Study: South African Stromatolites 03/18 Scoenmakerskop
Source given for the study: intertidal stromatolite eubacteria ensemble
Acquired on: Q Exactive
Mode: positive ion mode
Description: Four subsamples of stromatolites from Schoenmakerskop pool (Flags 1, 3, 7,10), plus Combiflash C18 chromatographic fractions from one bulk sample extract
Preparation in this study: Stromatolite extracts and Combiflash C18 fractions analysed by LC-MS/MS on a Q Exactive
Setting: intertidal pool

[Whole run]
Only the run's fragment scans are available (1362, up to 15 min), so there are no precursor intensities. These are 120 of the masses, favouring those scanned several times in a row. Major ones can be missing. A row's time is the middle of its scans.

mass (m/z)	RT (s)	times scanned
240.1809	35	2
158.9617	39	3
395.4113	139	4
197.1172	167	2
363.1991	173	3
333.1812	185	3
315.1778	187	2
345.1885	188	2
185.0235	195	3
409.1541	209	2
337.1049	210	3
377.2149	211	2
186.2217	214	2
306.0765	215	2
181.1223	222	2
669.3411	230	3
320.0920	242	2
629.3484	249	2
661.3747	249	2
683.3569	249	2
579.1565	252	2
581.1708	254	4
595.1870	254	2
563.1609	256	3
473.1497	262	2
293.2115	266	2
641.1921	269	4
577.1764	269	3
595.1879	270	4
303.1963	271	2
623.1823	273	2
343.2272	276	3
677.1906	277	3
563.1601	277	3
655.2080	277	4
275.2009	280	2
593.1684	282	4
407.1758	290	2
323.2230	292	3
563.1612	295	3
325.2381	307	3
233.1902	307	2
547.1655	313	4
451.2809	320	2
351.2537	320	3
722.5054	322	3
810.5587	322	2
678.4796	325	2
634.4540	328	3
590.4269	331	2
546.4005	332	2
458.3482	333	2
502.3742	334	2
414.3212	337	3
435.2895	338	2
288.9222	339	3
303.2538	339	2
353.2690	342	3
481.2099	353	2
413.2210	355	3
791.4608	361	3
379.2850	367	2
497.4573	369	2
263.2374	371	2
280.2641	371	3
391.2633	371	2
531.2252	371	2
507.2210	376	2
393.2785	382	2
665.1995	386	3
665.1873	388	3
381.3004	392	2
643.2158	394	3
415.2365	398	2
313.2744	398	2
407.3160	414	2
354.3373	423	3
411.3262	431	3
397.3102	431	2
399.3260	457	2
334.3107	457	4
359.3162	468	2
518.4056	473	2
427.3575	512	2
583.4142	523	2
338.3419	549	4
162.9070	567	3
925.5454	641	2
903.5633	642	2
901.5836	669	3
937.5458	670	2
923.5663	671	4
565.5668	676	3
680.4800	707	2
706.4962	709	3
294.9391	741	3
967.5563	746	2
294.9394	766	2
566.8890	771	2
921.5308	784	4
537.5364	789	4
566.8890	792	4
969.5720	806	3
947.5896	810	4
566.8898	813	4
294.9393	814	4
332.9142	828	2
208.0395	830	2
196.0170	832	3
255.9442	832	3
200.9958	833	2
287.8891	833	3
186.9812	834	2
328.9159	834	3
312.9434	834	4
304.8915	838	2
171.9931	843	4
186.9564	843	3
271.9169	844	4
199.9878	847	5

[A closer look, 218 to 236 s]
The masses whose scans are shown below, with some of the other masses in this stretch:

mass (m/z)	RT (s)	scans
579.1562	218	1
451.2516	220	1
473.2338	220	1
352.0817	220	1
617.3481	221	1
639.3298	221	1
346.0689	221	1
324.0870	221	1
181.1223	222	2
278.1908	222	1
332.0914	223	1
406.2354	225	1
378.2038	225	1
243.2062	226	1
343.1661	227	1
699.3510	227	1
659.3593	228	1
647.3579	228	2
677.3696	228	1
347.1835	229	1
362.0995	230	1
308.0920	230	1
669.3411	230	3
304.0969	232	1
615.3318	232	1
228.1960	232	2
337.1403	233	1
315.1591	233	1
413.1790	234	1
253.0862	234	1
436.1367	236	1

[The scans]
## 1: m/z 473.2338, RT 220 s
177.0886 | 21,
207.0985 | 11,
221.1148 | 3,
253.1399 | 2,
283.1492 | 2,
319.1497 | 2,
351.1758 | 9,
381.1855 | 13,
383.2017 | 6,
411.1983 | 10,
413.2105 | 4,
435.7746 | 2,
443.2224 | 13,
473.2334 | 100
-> Tentative composition C17H34N6NaO8+. Confidence 0.67.
Peaks: 253.1399 C9H21N2O6+ | 319.1497 C13H23N2O7+ | 381.1855 C14H26N6NaO5+ loss of C3H8O3 | 383.2017 C14H28N6NaO5+ loss of C3H6O3 | 443.2224 C16H32N6NaO7+ loss of CH2O | 473.2334 C17H34N6NaO8+ (precursor)

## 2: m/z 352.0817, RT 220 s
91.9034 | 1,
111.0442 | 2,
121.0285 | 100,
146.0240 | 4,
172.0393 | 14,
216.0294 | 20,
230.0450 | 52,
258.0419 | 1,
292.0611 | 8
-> Ion C19H14NO6+, likely [M+H]+ of C19H13NO6; structure open. Confidence 0.85.
Peaks: 121.0285 C7H5O2+ | 172.0393 C10H6NO2+ | 216.0294 C11H6NO4+ | 230.0450 C12H8NO4+ | 292.0611 C17H10NO4+ loss of C2H4O2

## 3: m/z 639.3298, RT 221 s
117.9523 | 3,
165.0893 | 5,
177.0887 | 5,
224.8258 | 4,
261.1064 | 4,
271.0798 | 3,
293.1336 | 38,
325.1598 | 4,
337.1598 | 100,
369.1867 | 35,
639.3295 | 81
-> Tentative formulas, best first: C38H48NaO7+ 0.17. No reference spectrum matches.

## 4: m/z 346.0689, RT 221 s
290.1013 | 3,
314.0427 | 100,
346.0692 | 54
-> Ion C18H13NNaO5+, likely [M+Na]+ of C18H13NO5; structure open. Another ion of the same compound would help confirm this. Confidence 0.93.
Peaks: 314.0427 C17H9NNaO4+ loss of CH4O | 346.0692 C18H13NNaO5+ (precursor)

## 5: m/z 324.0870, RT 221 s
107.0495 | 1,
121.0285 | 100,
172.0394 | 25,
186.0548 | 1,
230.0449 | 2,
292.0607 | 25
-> Appears at about the same time as scan 4, and together they fit one molecule, C18H13NO5, as [M+Na]+ there and [M+H]+ here. That would make the ion C18H14NO5+.
Peaks: 121.0285 C7H5O2+ | 172.0394 C10H6NO2+ | 292.0607 C17H10NO4+ loss of CH4O
Candidates for C18H13NO5 [M+H]+, with the chance of each: COC(=O)c1ccccc1NC=C1C(=O)Oc2ccccc2C1=O (in silico) (0.14) | other (0.86)

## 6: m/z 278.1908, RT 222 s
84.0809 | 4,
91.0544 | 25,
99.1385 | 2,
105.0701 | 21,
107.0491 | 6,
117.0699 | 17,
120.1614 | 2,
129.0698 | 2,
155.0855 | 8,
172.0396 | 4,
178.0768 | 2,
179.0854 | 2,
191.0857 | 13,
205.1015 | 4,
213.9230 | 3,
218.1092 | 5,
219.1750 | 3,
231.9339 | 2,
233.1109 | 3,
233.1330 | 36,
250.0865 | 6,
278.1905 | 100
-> Ion formula C20H24N+; adduct and structure open. Confidence 1.00. Class: Dibenzocycloheptenes.
Peaks: 84.0809 C5H10N+ | 91.0544 C7H7+ | 105.0701 C8H9+ | 117.0699 C9H9+ | 129.0698 C10H9+ | 155.0855 C12H11+ | 179.0854 C14H11+ loss of C6H13N | 191.0857 C15H11+ loss of C5H13N | 205.1015 C16H13+ loss of C4H11N | 218.1092 C17H14+• | 233.1330 C18H17+ loss of C2H7N | 278.1905 C20H24N+ (precursor)

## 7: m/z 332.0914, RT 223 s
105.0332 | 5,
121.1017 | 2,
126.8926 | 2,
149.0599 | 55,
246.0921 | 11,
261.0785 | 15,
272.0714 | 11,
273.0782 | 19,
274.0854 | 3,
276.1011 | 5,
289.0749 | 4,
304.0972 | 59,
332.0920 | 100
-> Ion formula C20H14NO4+; adduct and structure open. Confidence 1.00.
Peaks: 105.0332 C7H5O+ | 246.0921 C17H12NO+ loss of C3H2O3 | 261.0785 C17H11NO2+• | 272.0714 C18H10NO2+ loss of C2H4O2 | 273.0782 C18H11NO2+• | 304.0972 C19H14NO3+ loss of CO | 332.0920 C20H14NO4+ (precursor)
Candidates, with the chance of each: Sanguinarine, C[n+]1cc2c3c(ccc2c2ccc4cc5c(cc4c21)OCO5)OCO3 as [M]+ (0.12) | COc1cccc2c1oc(=O)c1nc3c(cc12)COc1ccccc1-3 as [M+H]+ (0.05) | Cc1c2ccc3c(c2c[n+]2ccc4cc5c(cc4c12)OCO5)OCO3 as [M]+ (0.05) | COc1ccc(-c2oc3c(c2CC(=O)O)c(=O)[nH]c2ccccc23)cc1 as [M+H-H2O]+ (0.04) | COc1ccc2c(c1)-c1nc3c(=O)oc4ccccc4c3cc1CO2 as [M+H]+ (0.04) | other (0.70)

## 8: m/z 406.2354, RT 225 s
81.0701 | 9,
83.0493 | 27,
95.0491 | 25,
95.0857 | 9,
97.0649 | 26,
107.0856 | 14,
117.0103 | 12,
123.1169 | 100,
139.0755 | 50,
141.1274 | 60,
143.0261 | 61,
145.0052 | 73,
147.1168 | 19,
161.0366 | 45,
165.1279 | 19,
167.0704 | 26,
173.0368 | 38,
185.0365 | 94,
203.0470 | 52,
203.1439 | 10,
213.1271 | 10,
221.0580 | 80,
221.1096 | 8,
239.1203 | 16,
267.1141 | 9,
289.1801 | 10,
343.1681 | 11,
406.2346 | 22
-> Low-mass fragments fit 165.1279 C11H17O+, 147.1168 C11H15+, 141.1274 C9H17O+, 123.1169 C9H15+, 107.0856 C8H11+, 97.0649 C6H9O+, 95.0857 C7H11+, 95.0491 C6H7O+, 83.0493 C5H7O+, 81.0701 C6H9+. Tentative formulas, best first: C19H37NO6P+ 0.18. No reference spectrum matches.

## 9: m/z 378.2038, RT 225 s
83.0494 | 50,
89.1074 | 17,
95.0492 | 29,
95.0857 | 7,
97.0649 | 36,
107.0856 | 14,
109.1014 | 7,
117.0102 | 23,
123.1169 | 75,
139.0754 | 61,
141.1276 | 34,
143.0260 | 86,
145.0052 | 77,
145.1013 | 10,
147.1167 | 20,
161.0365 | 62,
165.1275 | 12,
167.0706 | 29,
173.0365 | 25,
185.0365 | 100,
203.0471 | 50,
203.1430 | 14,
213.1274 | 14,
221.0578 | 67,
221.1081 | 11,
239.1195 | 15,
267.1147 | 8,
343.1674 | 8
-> Low-mass fragments fit 165.1275 C11H17O+, 147.1167 C11H15+, 145.1013 C11H13+, 141.1276 C9H17O+, 123.1169 C9H15+, 109.1014 C8H13+, 107.0856 C8H11+, 97.0649 C6H9O+, 95.0857 C7H11+, 95.0492 C6H7O+, 89.1074 C4H13N2+, 83.0494 C5H7O+. Tentative formulas, best first: C17H33NO6P+ 0.09. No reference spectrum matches.

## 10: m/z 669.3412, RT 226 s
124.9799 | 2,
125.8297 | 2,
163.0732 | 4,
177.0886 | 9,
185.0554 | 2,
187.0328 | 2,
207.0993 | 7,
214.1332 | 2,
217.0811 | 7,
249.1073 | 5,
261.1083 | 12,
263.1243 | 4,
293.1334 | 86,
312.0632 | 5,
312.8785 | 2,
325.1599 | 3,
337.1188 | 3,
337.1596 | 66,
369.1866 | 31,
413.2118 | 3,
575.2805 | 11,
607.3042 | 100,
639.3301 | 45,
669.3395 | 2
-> Tentative composition C24H46N12NaO9+. Confidence 0.68.
Peaks: 217.0811 C7H10N6NaO+ | 249.1073 C8H14N6NaO2+ | 607.3042 C22H40N12NaO7+ loss of C2H6O2 | 639.3301 C23H44N12NaO8+ loss of CH2O | 669.3395 C24H46N12NaO9+ (precursor)
Candidates for C24H46N12O9 [M+Na]+, with the chance of each: COCN(COC)c1nc(NCOCNc2nc(N(COC)COC)nc(N(COC)COC)n2)nc(N(COC)COC)n1 (0.18) | other (0.82)

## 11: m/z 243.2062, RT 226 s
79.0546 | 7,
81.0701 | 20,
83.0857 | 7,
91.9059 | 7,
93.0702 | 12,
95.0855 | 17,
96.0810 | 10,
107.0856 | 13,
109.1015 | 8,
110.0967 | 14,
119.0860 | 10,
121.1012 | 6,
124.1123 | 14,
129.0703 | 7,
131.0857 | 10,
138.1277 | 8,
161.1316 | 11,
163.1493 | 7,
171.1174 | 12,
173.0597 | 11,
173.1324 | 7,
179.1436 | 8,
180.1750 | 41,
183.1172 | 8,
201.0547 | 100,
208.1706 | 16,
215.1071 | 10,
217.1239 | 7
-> Low-mass fragments fit 138.1277 C9H16N+, 124.1123 C8H14N+, 110.0967 C7H12N+, 109.1015 C8H13+, 96.0810 C6H10N+, 95.0855 C7H11+, 83.0857 C6H11+, 81.0701 C6H9+. No formula scored well. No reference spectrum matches.

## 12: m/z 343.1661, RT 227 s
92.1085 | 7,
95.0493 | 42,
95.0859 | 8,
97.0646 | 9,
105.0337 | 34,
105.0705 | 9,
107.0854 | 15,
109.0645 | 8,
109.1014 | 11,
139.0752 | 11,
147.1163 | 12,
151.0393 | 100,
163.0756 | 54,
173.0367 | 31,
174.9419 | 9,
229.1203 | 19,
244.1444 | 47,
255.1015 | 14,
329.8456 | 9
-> Low-mass fragments fit 109.1014 C8H13+, 107.0854 C8H11+, 105.0705 C8H9+, 95.0859 C7H11+, 95.0493 C6H7O+. No formula scored well. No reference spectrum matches.

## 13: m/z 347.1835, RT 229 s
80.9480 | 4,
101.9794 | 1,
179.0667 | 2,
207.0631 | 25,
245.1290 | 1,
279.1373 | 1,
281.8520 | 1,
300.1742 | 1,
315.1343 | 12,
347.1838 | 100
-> Ion formula C18H28NaO5+; adduct and structure open. Another ion of the same compound would help confirm this. Confidence 0.95.
Peaks: 207.0631 C9H12NaO4+ | 347.1838 C18H28NaO5+ (precursor)

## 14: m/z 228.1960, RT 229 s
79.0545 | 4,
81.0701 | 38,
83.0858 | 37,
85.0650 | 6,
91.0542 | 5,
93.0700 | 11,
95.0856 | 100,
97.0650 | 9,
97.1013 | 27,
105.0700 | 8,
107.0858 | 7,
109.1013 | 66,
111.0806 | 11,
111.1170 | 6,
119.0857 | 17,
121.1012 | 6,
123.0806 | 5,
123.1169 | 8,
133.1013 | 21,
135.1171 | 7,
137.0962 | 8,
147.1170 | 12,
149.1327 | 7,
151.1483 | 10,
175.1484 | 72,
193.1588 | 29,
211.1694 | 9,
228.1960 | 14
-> Ion formula C13H26NO2+; adduct and structure open. Confidence 1.00. Class: Fatty Acyls.
Peaks: 79.0545 C6H7+ | 81.0701 C6H9+ | 83.0858 C6H11+ | 85.0650 C5H9O+ | 91.0542 C7H7+ | 93.0700 C7H9+ | 95.0856 C7H11+ | 97.0650 C6H9O+ | 97.1013 C7H13+ | 105.0700 C8H9+ | 107.0858 C8H11+ | 109.1013 C8H13+ | 111.0806 C7H11O+ | 111.1170 C8H15+ | 119.0857 C9H11+ | 121.1012 C9H13+ | 123.0806 C8H11O+ | 123.1169 C9H15+ | 133.1013 C10H13+ | 135.1171 C10H15+ | 147.1170 C11H15+ | 149.1327 C11H17+ | 151.1483 C11H19+ loss of C2H7NO2 | 175.1484 C13H19+ loss of 2 H2O + NH3 | 193.1588 C13H21O+ loss of H2O + NH3 | 211.1694 C13H23O2+ loss of NH3 | 228.1960 C13H26NO2+ (precursor)

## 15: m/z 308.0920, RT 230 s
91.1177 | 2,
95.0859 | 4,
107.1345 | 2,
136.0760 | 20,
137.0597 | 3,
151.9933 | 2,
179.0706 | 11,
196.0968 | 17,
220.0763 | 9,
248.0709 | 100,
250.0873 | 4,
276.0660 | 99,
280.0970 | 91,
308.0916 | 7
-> Ion formula C18H14NO4+; adduct and structure open. Confidence 1.00.
Peaks: 220.0763 C15H10NO+ loss of C3H4O3 | 248.0709 C16H10NO2+ loss of C2H4O2 | 250.0873 C16H12NO2+ loss of C2H2O2 | 276.0660 C17H10NO3+ loss of CH4O | 280.0970 C17H14NO3+ loss of CO | 308.0916 C18H14NO4+ (precursor)

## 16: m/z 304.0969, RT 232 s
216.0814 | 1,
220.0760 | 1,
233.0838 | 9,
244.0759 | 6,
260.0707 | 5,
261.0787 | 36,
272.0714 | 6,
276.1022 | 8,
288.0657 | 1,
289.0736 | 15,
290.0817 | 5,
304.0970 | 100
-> Ion C19H14NO3+, likely [M+H]+ of C19H13NO3; structure open. Confidence 0.86.
Peaks: 233.0838 C16H11NO+• | 244.0759 C17H10NO+ loss of C2H4O2 | 260.0707 C17H10NO2+ loss of C2H4O | 261.0787 C17H11NO2+• | 272.0714 C18H10NO2+ loss of CH4O | 276.1022 C18H14NO2+ loss of CO | 289.0736 C18H11NO3+• | 290.0817 C18H12NO3+ loss of CH2 | 304.0970 C19H14NO3+ (precursor)
Candidates for C19H13NO3 [M+H]+, with the chance of each: 8-(1H-indol-3-yl)-2-methoxynaphthalene-1,4-dione, COC1=CC(=O)c2cccc(-c3c[nH]c4ccccc34)c2C1=O (0.30) | other (0.70)

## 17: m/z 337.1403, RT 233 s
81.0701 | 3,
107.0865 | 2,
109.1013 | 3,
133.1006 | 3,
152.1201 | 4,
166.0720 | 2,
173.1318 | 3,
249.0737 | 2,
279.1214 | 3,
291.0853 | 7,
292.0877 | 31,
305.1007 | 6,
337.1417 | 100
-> Ion formula C19H22NaO4+; adduct and structure open. Another ion of the same compound would help confirm this.

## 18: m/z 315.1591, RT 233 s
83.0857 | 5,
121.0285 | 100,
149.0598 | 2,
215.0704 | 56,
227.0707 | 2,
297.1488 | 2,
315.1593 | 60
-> Ion formula C19H23O4+; adduct and structure open. Confidence 1.00. Class: Benzene and substituted derivatives.
Peaks: 83.0857 C6H11+ | 121.0285 C7H5O2+ | 215.0704 C13H11O3+ | 315.1593 C19H23O4+ (precursor)

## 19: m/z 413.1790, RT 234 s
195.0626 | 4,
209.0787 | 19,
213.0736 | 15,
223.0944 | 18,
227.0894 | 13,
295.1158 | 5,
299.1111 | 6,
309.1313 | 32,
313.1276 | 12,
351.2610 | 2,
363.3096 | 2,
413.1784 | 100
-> Ion C18H30NaO9+, likely [M+Na]+ of C18H30O9; structure open. Confidence 0.99.
Peaks: 195.0626 C8H12NaO4+ | 209.0787 C9H14NaO4+ | 213.0736 C8H14NaO5+ | 223.0944 C10H16NaO4+ | 227.0894 C9H16NaO5+ | 295.1158 C13H20NaO6+ | 299.1111 C12H20NaO7+ | 309.1313 C14H22NaO6+ | 313.1276 C15H21O7+ | 413.1784 C18H30NaO9+ (precursor)
Candidates for C18H30O9 [M+Na]+, with the chance of each: CCOC(=O)CC(C)OC(=O)CC(C)OC(=O)CC(C)OC(=O)CC(C)O (in silico) (0.19) | other (0.81)

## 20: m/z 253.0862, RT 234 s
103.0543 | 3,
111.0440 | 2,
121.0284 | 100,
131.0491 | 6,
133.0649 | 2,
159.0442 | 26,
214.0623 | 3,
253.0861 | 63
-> Ion formula C16H13O3+; adduct and structure open. Confidence 1.00. Class: Benzene and substituted derivatives.
Peaks: 121.0284 C7H5O2+ | 131.0491 C9H7O+ | 159.0442 C10H7O2+ loss of C6H6O | 253.0861 C16H13O3+ (precursor)

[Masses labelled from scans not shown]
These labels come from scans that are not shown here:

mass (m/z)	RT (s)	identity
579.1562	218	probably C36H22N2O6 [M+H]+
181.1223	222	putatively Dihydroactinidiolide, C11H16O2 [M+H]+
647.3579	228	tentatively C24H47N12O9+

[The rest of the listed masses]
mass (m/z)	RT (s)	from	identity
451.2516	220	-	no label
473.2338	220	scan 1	tentatively C17H34N6NaO8+
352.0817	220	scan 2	probably C19H13NO6 [M+H]+
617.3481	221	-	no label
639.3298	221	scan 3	no label
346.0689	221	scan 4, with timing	probably [M+Na]+ of the molecule that gives 324.0870 (C18H13NO5)
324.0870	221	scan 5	probably C18H13NO5 [M+H]+
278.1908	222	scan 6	C20H24N+
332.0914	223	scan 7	C20H14NO4+
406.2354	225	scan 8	no label
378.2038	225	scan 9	no label
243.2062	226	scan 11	no label
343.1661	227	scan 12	no label
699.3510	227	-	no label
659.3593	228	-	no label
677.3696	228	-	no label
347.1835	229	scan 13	probably C18H28NaO5+
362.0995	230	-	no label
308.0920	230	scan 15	C18H14NO4+
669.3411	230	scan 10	tentatively C24H46N12NaO9+
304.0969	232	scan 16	probably C19H13NO3 [M+H]+
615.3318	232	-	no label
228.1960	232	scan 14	C13H26NO2+
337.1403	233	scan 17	probably C19H22NaO4+
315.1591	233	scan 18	C19H23O4+
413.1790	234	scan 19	probably C18H30O9 [M+Na]+
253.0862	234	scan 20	C16H13O3+
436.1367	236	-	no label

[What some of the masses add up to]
- At 221 s, 2 masses probably come from one molecule, C18H13NO5: 324.0870 [M+H]+ and 346.0689 [M+Na]+.